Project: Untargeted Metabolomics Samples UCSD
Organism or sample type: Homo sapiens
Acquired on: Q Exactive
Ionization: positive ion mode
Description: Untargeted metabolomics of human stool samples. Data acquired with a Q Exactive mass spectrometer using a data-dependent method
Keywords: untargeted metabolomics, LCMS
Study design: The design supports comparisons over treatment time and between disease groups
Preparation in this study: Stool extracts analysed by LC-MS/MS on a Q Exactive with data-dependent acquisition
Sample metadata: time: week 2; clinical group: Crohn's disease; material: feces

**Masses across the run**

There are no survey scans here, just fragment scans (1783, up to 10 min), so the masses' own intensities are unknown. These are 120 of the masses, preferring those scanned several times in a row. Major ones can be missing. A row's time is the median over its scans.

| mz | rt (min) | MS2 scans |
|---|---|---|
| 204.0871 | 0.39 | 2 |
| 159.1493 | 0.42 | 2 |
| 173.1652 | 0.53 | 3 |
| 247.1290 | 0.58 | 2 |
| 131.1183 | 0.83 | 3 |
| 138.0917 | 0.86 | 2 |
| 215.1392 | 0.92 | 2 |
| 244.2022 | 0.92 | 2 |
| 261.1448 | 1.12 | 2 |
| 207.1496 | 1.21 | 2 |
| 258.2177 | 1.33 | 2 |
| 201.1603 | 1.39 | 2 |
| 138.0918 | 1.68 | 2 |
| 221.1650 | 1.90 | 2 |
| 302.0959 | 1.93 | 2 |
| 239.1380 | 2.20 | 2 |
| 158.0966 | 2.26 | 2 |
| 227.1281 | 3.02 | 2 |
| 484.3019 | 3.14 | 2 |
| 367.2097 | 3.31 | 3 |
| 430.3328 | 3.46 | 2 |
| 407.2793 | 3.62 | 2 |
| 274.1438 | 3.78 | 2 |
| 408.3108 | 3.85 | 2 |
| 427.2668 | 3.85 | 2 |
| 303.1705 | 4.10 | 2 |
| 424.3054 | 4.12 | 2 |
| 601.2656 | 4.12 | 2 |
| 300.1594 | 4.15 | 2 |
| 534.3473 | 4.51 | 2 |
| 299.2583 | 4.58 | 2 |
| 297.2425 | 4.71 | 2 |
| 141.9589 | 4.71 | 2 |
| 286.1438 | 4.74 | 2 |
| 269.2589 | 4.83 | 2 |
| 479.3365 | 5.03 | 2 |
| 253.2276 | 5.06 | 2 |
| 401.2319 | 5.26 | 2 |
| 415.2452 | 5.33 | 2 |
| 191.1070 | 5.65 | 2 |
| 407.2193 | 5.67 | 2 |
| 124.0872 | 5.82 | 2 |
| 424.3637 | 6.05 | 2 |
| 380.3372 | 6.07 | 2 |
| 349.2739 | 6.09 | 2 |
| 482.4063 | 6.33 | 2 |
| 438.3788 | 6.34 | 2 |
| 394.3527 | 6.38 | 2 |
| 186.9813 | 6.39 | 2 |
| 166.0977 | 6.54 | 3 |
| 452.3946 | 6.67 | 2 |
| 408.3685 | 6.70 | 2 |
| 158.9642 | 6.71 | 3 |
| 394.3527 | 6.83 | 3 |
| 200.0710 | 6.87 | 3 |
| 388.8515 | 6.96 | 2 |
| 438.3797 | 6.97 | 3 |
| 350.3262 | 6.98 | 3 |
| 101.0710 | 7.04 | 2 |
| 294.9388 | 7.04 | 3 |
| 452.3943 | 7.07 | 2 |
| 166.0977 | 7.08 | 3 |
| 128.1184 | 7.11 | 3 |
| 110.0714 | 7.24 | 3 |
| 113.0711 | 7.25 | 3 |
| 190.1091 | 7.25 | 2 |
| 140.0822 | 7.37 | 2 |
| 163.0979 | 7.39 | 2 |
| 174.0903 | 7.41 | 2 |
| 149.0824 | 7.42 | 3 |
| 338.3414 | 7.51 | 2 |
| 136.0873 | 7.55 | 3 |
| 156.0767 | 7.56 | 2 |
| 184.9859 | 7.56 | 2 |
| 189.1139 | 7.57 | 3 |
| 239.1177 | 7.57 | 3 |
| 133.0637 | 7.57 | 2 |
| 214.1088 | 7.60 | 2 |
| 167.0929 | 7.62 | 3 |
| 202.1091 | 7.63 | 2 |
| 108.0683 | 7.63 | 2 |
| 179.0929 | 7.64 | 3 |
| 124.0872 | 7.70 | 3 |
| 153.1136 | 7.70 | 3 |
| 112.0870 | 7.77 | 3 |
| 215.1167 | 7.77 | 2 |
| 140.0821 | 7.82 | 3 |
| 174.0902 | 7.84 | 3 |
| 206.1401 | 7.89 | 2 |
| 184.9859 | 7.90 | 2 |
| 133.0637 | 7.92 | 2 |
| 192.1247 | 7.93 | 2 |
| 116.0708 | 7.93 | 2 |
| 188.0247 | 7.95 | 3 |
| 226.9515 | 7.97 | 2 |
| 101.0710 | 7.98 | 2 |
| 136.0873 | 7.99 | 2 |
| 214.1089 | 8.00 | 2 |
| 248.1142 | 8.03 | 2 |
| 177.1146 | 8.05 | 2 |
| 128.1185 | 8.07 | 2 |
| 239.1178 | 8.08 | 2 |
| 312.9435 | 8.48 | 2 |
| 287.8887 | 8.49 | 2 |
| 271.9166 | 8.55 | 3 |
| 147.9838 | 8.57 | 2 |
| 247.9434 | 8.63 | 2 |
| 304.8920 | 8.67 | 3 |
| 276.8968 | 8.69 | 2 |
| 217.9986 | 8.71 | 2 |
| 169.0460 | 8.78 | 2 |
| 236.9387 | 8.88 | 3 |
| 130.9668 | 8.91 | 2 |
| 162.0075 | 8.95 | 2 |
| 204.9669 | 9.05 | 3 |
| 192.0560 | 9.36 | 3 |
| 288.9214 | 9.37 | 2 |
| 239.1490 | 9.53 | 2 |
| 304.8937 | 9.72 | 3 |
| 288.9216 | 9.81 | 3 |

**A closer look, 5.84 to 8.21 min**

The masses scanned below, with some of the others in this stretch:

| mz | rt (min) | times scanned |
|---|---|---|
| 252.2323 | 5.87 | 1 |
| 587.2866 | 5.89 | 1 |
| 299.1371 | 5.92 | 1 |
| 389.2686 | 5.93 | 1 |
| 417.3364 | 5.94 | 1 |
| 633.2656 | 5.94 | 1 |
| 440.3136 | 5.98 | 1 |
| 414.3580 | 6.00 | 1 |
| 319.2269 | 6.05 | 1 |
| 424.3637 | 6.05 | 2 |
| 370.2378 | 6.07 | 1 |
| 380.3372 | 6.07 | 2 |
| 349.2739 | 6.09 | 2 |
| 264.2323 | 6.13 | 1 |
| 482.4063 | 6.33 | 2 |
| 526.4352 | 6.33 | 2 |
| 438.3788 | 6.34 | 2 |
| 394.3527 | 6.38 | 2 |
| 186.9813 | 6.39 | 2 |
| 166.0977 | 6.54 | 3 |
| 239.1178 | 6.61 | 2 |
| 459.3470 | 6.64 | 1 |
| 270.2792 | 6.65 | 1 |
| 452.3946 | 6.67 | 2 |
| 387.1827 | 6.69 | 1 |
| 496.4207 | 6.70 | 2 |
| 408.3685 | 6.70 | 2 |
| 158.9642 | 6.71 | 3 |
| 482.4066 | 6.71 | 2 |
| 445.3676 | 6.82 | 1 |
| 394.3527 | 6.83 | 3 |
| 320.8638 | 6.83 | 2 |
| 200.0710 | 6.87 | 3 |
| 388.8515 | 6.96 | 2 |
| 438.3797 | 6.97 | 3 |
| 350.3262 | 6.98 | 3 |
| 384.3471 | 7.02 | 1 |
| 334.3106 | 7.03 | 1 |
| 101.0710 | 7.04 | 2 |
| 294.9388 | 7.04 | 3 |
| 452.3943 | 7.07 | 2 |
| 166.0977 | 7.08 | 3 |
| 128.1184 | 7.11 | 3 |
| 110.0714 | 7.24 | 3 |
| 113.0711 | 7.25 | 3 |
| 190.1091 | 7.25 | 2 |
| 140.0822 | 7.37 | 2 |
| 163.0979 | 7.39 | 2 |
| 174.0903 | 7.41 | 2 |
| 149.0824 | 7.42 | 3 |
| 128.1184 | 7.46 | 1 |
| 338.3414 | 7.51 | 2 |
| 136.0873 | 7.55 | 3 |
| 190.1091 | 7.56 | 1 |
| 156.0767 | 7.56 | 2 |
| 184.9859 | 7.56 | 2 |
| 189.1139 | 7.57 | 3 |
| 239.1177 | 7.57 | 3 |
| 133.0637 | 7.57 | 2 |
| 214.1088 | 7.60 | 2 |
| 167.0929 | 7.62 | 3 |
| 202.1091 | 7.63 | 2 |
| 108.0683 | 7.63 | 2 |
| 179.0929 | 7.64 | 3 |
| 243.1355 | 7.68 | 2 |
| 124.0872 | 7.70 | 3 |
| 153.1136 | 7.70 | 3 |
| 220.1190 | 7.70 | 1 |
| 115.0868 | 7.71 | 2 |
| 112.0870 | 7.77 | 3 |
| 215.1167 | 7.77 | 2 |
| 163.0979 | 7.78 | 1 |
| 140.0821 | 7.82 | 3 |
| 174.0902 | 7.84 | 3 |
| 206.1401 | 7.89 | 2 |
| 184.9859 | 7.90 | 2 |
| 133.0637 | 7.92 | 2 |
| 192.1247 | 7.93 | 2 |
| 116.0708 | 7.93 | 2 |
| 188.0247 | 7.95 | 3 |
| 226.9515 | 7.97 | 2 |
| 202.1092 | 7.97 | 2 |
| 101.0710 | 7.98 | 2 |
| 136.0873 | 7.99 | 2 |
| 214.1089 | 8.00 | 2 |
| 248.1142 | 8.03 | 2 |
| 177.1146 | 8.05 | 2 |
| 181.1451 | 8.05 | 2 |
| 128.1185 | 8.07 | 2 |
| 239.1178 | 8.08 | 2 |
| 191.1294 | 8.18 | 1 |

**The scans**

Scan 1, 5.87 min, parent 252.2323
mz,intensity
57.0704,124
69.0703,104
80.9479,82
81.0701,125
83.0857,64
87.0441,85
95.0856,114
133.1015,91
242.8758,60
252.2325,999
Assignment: Peaks explained: 95.0856 C7H11+, 81.0701 C6H9+, 57.0704 C4H9+. The ion is C16H30NO+. Estimated probability 0.95.

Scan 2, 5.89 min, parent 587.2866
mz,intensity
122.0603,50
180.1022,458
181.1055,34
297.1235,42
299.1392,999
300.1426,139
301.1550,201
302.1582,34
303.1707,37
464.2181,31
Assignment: Fragments: 299.1392 C17H19N2O3+, 180.1022 C10H14NO2+. Likely formula C33H38N4O6 ([M+H]+, ion C33H39N4O6+). Estimated probability 0.98.
Structure candidates for C33H38N4O6 [M+H]+, most likely first:
C=CC1=C(C)C(=Cc2[nH]c(Cc3[nH]c(CC4NC(=O)C(C)=C4C=C)c(C)c3CCC(=O)O)c(CCC(=O)O)c2C)NC1=O, p=0.44
none of these, p=0.56

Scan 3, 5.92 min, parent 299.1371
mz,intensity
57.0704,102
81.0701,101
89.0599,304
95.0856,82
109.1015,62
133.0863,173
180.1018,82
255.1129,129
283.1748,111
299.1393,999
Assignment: By mass alone: 133.0863 C6H13O3+, 95.0856 C7H11+, 89.0599 C4H9O2+, 81.0701 C6H9+, 57.0704 C4H9+. Often a marker: 133.0863 (polyethylene glycol unit), 89.0599 (polyethylene glycol unit); isomers are possible. Formula: undetermined. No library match.

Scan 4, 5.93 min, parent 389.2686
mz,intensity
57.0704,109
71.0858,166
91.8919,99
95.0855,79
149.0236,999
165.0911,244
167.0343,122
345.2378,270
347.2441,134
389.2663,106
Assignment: Fragments: 165.0911 C10H13O2+, 149.0236 C8H5O3+. Likely formula C24H36O4 ([M+H]+, ion C24H37O4+). Estimated probability 0.76.

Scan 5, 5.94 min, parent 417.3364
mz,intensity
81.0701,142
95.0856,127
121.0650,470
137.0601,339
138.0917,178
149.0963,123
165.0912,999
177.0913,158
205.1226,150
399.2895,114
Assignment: The ion is C27H45O3+. This scan alone may not settle the call. Estimated probability 0.97.

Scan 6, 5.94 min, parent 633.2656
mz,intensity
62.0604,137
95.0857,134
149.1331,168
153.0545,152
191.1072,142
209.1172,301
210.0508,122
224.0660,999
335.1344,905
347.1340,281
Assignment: By mass alone: 149.1331 C11H17+, 95.0857 C7H11+, 62.0604 C2H8NO+. Formula: undetermined. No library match.

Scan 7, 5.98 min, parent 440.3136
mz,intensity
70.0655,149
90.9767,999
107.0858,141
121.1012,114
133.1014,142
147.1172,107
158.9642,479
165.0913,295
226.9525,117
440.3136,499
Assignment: The ion is C26H43NNaO3+. Another ion of the same compound would help confirm this. Some main peaks are unassigned, so the spectrum may be mixed.

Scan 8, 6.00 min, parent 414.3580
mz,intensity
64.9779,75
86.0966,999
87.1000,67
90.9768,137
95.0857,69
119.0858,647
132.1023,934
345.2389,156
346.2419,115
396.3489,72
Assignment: Fragments: 132.1023 C6H14NO2+, 119.0858 C9H11+, 86.0966 C5H12N+. The ion is C24H48NO4+. Estimated probability 1.00.

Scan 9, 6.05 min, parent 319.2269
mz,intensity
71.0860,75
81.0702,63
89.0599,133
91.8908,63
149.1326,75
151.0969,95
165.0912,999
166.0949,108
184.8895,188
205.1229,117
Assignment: Assigned ions: 205.1229 C13H17O2+, 165.0912 C10H13O2+, 149.1326 C11H17+, 71.0860 C5H11+. Likely formula C20H30O3 ([M+H]+, ion C20H31O3+). Estimated probability 0.95.
Structure candidates for C20H30O3 [M+H]+, most likely first:
CC(=O)C(C)CCCC1(C)CCc2c(C)c(O)c(C)c(C)c2O1, p=0.34
Cc1c(C)c2c(c(C)c1O)CCC(C)(CC1CC(C)CCO1)O2, p=0.05
none of these, p=0.61

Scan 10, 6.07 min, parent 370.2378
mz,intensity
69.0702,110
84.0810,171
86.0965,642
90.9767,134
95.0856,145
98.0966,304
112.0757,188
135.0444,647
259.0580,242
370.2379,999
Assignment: Fragments: 135.0444 C8H7O2+, 98.0966 C6H12N+, 86.0965 C5H12N+. Likely formula C23H31NO3 ([M+H]+, ion C23H32NO3+). Estimated probability 0.95.
Structure candidates for C23H31NO3 [M+H]+, most likely first:
O=C(C=CCCCCCCC=Cc1ccc2c(c1)OCO2)N1CCCCC1, p=0.47
none of these, p=0.53

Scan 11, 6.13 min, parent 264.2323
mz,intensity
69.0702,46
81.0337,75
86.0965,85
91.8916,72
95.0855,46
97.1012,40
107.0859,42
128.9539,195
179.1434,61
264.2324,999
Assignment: Assigned ions: 179.1434 C12H19O+, 86.0965 C5H12N+, 81.0337 C5H5O+. The ion is C17H30NO+. Estimated probability 0.99.

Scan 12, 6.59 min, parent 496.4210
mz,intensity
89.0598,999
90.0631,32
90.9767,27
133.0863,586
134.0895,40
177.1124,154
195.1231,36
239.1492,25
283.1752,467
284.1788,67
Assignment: Likely formula C26H54O7 ([M+NH4]+, ion C26H58NO7+). Estimated probability 0.92. Likely class: Organooxygen compounds.

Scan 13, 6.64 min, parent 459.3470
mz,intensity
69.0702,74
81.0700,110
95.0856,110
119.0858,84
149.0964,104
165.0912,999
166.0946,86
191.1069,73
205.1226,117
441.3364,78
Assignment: Fragments: 205.1226 C13H17O2+, 165.0912 C10H13O2+, 149.0964 C10H13O+, 119.0858 C9H11+, 95.0856 C7H11+, 81.0700 C6H9+. The ion is C29H47O4+. Estimated probability 1.00. Likely class: Prenol lipids.

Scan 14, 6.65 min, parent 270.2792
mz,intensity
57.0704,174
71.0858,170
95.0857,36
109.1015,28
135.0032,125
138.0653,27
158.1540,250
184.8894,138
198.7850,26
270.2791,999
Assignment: Likely formula C17H35NO ([M+H]+, ion C17H36NO+). Estimated probability 0.95.
Structure candidates for C17H35NO [M+H]+, most likely first:
N-octylnonanamide, CCCCCCCCNC(=O)CCCCCCCC, p=0.14
N,N-bis(2-ethylhexyl)formamide, CCCCC(CC)CN(C=O)CC(CC)CCCC, p=0.12
N,N-dioctylformamide, CCCCCCCCN(C=O)CCCCCCCC, p=0.04
7-methyl-N-octyloctanamide, CCCCCCCCNC(=O)CCCCCC(C)C, p=0.04
none of these, p=0.66

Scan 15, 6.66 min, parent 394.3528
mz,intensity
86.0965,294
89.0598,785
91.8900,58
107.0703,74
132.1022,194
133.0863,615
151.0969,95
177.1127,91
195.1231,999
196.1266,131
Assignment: The ion is C21H48NO5+. Estimated probability 1.00.

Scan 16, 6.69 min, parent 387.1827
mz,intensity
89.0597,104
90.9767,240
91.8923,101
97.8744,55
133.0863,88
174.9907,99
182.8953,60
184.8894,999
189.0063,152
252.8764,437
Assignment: By mass alone: 133.0863 C6H13O3+, 89.0597 C4H9O2+. Formula: undetermined. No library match.

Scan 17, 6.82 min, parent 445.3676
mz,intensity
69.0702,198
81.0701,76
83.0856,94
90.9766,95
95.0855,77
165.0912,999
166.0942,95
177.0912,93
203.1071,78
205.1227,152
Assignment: Fragment formulas: 205.1227 C13H17O2+, 203.1071 C13H15O2+, 177.0912 C11H13O2+, 165.0912 C10H13O2+, 83.0856 C6H11+, 69.0702 C5H9+. The ion is C29H49O3+. Estimated probability 1.00.

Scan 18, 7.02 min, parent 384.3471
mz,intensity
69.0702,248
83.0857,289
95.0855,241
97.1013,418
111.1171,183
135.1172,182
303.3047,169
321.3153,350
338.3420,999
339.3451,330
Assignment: Fragment formulas: 338.3420 C22H44NO+, 321.3153 C22H41O+, 97.1013 C7H13+, 95.0855 C7H11+, 83.0857 C6H11+, 69.0702 C5H9+. Likely formula C23H45NO3 ([M+H]+, ion C23H46NO3+). Estimated probability 0.94.
Structure candidates for C23H45NO3 [M+H]+, most likely first:
23-amino-23-oxotricosanoic acid, NC(=O)CCCCCCCCCCCCCCCCCCCCCC(=O)O, p=0.09
2-amino-8-oxotricosanoic acid, CCCCCCCCCCCCCCCC(=O)CCCCCC(N)C(=O)O, p=0.05
none of these, p=0.86

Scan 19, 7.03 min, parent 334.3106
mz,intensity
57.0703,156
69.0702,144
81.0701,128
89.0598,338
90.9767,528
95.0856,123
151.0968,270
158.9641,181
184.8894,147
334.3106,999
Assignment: Ion formula probably C22H40NO+.

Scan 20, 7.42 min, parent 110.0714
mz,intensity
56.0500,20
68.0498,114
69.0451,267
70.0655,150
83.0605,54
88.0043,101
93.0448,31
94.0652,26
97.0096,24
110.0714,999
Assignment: Fragment formulas: 93.0448 C5H5N2+, 83.0605 C4H7N2+, 70.0655 C4H8N+, 69.0451 C3H5N2+, 68.0498 C4H6N+, 56.0500 C3H6N+. The ion is C5H8N3+. Estimated probability 1.00.

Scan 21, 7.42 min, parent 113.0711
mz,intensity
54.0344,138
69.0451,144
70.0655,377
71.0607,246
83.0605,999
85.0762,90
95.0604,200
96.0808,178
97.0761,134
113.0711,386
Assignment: Fragment formulas: 95.0604 C5H7N2+, 83.0605 C4H7N2+, 71.0607 C3H7N2+, 70.0655 C4H8N+, 69.0451 C3H5N2+, 54.0344 C3H4N+. Likely formula C5H8N2O ([M+H]+, ion C5H9N2O+). Estimated probability 0.77.

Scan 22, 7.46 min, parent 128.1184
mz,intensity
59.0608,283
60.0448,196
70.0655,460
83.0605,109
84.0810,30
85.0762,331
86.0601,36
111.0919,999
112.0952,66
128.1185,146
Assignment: Assigned ions: 111.0919 C6H11N2+, 85.0762 C4H9N2+, 83.0605 C4H7N2+, 70.0655 C4H8N+, 59.0608 C2H7N2+. The ion is C6H14N3+. Estimated probability 1.00.
Structure candidates for C6H13N3 [M+H]+, most likely first:
2-(2-methyl-4,5-dihydroimidazol-1-yl)ethanamine, CC1=NCCN1CCN, p=0.10
none of these, p=0.90

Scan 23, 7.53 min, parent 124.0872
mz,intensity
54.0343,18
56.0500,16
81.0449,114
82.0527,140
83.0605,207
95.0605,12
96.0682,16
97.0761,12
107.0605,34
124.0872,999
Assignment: Assigned ions: 107.0605 C6H7N2+, 83.0605 C4H7N2+, 81.0449 C4H5N2+, 54.0343 C3H4N+. The ion is C6H10N3+. Estimated probability 1.00.

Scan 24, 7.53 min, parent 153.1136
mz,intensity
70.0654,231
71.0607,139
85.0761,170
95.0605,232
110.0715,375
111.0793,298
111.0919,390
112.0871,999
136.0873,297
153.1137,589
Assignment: Fragment formulas: 112.0871 C5H10N3+, 111.0919 C6H11N2+, 110.0715 C5H8N3+. The ion is C7H13N4+. Estimated probability 1.00.

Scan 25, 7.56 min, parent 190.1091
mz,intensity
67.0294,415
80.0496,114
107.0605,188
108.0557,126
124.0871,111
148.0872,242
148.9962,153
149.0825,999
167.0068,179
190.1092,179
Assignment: The ion is C9H12N5+. Estimated probability 0.99.

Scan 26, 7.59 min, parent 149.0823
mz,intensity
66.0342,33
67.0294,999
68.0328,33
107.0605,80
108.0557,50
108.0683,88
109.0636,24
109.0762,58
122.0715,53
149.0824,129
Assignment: Fragment formulas: 107.0605 C6H7N2+, 67.0294 C3H3N2+. The ion is C7H9N4+. Estimated probability 1.00.

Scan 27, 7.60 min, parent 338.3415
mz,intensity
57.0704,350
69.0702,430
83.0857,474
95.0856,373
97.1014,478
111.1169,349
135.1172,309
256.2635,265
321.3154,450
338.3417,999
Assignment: The precursor loses H3N (ammonia) to 321.3154. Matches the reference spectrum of FA 22:1 amide: C22H43NO, ion [M+H]+.

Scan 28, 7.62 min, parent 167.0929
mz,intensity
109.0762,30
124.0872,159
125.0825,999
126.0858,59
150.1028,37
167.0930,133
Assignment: Assigned ions: 125.0825 C5H9N4+, 124.0872 C6H10N3+. The ion is C7H11N4O+. Estimated probability 0.98.

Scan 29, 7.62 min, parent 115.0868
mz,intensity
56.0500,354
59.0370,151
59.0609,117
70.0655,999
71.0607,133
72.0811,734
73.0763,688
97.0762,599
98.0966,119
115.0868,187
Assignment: Likely formula C5H10N2O ([M+H]+, ion C5H11N2O+). Estimated probability 0.91.

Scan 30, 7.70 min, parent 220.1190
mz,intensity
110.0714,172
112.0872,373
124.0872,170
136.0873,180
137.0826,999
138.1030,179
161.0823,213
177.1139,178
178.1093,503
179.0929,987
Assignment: Precursor loses C2H2O to 178.1093, HNCO to 177.1139. Ion formula probably C10H14N5O+. Estimated probability 0.69.

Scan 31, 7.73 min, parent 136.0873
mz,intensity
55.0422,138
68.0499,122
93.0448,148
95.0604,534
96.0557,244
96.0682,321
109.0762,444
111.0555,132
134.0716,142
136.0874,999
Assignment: Fragments: 109.0762 C6H9N2+, 96.0557 C4H6N3+, 95.0604 C5H7N2+, 93.0448 C5H5N2+. The ion is C7H10N3+. Estimated probability 0.94.

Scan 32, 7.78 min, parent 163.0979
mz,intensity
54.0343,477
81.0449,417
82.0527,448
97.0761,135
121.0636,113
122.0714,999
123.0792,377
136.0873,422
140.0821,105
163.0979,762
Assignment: The ion is C8H11N4+. Estimated probability 1.00.

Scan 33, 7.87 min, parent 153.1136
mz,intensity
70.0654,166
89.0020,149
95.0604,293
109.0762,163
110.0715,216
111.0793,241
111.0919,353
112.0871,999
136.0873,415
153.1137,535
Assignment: Fragment formulas: 136.0873 C7H10N3+, 112.0871 C5H10N3+. The ion is C7H13N4+. Estimated probability 1.00.

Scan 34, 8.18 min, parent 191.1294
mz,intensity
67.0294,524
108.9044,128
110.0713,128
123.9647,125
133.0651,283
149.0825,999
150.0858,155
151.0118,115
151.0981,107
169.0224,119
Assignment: Precursor loses C3H6 to 149.0825. Peaks explained: 151.0981 C7H11N4+, 149.0825 C7H9N4+, 110.0713 C5H8N3+, 67.0294 C3H3N2+. Ion formula probably C10H15N4+. Estimated probability 0.55.

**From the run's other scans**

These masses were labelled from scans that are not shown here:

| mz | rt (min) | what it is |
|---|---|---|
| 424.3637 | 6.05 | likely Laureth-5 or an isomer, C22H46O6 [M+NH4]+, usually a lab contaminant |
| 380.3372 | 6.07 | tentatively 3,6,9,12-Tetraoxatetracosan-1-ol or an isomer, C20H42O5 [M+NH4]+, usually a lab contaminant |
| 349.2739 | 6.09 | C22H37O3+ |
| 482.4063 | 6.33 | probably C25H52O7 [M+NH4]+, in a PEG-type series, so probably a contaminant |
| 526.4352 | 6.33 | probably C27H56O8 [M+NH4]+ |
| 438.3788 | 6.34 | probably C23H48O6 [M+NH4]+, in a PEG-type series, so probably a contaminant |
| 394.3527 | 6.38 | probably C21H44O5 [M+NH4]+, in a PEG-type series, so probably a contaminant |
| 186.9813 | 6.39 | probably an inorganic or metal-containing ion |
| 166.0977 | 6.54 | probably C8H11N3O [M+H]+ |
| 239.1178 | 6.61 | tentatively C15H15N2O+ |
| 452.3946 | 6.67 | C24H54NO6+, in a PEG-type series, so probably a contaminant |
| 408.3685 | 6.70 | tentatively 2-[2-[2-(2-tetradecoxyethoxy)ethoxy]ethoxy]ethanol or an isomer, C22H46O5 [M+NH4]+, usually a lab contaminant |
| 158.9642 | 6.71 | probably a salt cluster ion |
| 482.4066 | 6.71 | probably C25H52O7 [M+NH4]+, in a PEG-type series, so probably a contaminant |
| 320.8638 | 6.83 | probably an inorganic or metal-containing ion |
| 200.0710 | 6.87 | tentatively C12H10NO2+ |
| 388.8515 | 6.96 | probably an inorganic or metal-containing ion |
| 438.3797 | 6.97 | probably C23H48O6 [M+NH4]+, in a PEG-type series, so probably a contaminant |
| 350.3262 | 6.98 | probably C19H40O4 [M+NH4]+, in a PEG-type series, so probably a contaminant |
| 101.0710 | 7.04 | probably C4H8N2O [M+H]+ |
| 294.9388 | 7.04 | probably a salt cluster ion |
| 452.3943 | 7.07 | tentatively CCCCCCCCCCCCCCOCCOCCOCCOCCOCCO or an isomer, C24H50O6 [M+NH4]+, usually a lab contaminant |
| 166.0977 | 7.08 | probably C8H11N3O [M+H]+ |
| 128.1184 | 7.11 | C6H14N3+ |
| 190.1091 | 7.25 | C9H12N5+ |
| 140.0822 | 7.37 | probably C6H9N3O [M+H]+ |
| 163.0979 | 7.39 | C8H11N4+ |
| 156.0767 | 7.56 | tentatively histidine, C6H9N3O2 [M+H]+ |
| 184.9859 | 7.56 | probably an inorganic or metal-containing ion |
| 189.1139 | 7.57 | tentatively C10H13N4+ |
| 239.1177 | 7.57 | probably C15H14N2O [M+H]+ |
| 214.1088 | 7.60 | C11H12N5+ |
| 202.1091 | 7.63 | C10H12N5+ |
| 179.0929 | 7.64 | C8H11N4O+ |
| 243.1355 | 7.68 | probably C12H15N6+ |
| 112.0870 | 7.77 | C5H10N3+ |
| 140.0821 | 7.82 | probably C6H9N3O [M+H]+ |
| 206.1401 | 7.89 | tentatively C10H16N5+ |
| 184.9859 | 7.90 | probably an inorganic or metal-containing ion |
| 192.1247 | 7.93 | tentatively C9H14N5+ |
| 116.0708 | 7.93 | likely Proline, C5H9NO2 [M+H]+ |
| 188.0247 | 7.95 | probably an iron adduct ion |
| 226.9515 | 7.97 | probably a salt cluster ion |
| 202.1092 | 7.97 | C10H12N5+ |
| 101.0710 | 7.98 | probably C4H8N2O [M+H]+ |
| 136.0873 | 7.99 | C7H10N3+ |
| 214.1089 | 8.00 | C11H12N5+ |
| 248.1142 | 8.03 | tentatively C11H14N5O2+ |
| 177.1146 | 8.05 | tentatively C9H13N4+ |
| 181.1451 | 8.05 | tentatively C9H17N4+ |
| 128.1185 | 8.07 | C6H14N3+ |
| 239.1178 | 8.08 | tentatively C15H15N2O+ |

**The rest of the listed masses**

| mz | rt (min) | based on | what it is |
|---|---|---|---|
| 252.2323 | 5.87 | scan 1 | C16H30NO+ |
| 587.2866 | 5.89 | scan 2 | probably C33H38N4O6 [M+H]+ |
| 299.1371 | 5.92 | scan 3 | unassigned |
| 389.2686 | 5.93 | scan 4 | probably C24H36O4 [M+H]+ |
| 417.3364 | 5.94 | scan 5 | probably C27H45O3+ |
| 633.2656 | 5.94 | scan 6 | unassigned |
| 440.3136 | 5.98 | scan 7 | probably C26H43NNaO3+ (the spectrum may be mixed) |
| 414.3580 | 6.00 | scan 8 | C24H48NO4+ |
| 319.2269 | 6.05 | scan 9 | probably C20H30O3 [M+H]+ |
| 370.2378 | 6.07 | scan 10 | probably C23H31NO3 [M+H]+ |
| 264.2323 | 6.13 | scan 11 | C17H30NO+ |
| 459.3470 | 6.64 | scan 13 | C29H47O4+ |
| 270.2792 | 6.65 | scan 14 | probably C17H35NO [M+H]+ |
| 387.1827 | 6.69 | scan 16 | unassigned |
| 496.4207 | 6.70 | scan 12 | probably C26H54O7 [M+NH4]+, in a PEG-type series, so probably a contaminant |
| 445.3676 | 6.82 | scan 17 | C29H49O3+ |
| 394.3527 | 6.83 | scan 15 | C21H48NO5+, in a PEG-type series, so probably a contaminant |
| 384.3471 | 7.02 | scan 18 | probably C23H45NO3 [M+H]+ |
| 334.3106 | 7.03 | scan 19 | tentatively C22H40NO+ |
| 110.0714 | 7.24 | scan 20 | C5H8N3+ |
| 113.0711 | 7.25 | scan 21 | probably C5H8N2O [M+H]+ |
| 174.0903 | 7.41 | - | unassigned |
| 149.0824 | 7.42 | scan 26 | C7H9N4+ |
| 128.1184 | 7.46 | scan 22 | C6H14N3+ |
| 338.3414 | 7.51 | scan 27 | putatively FA 22:1 amide, C22H43NO [M+H]+, usually a lab contaminant |
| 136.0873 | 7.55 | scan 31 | C7H10N3+ |
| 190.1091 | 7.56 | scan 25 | C9H12N5+ |
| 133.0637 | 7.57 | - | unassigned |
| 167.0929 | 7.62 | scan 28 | C7H11N4O+ |
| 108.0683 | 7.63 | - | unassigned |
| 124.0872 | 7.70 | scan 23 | C6H10N3+ |
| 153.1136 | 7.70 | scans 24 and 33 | C7H13N4+ |
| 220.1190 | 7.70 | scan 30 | tentatively C10H14N5O+ |
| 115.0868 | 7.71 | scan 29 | probably C5H10N2O [M+H]+ |
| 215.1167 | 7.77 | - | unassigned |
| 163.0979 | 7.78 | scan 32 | C8H11N4+ |
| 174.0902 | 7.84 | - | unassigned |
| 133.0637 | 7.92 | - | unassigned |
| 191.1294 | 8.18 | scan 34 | tentatively C10H15N4+ |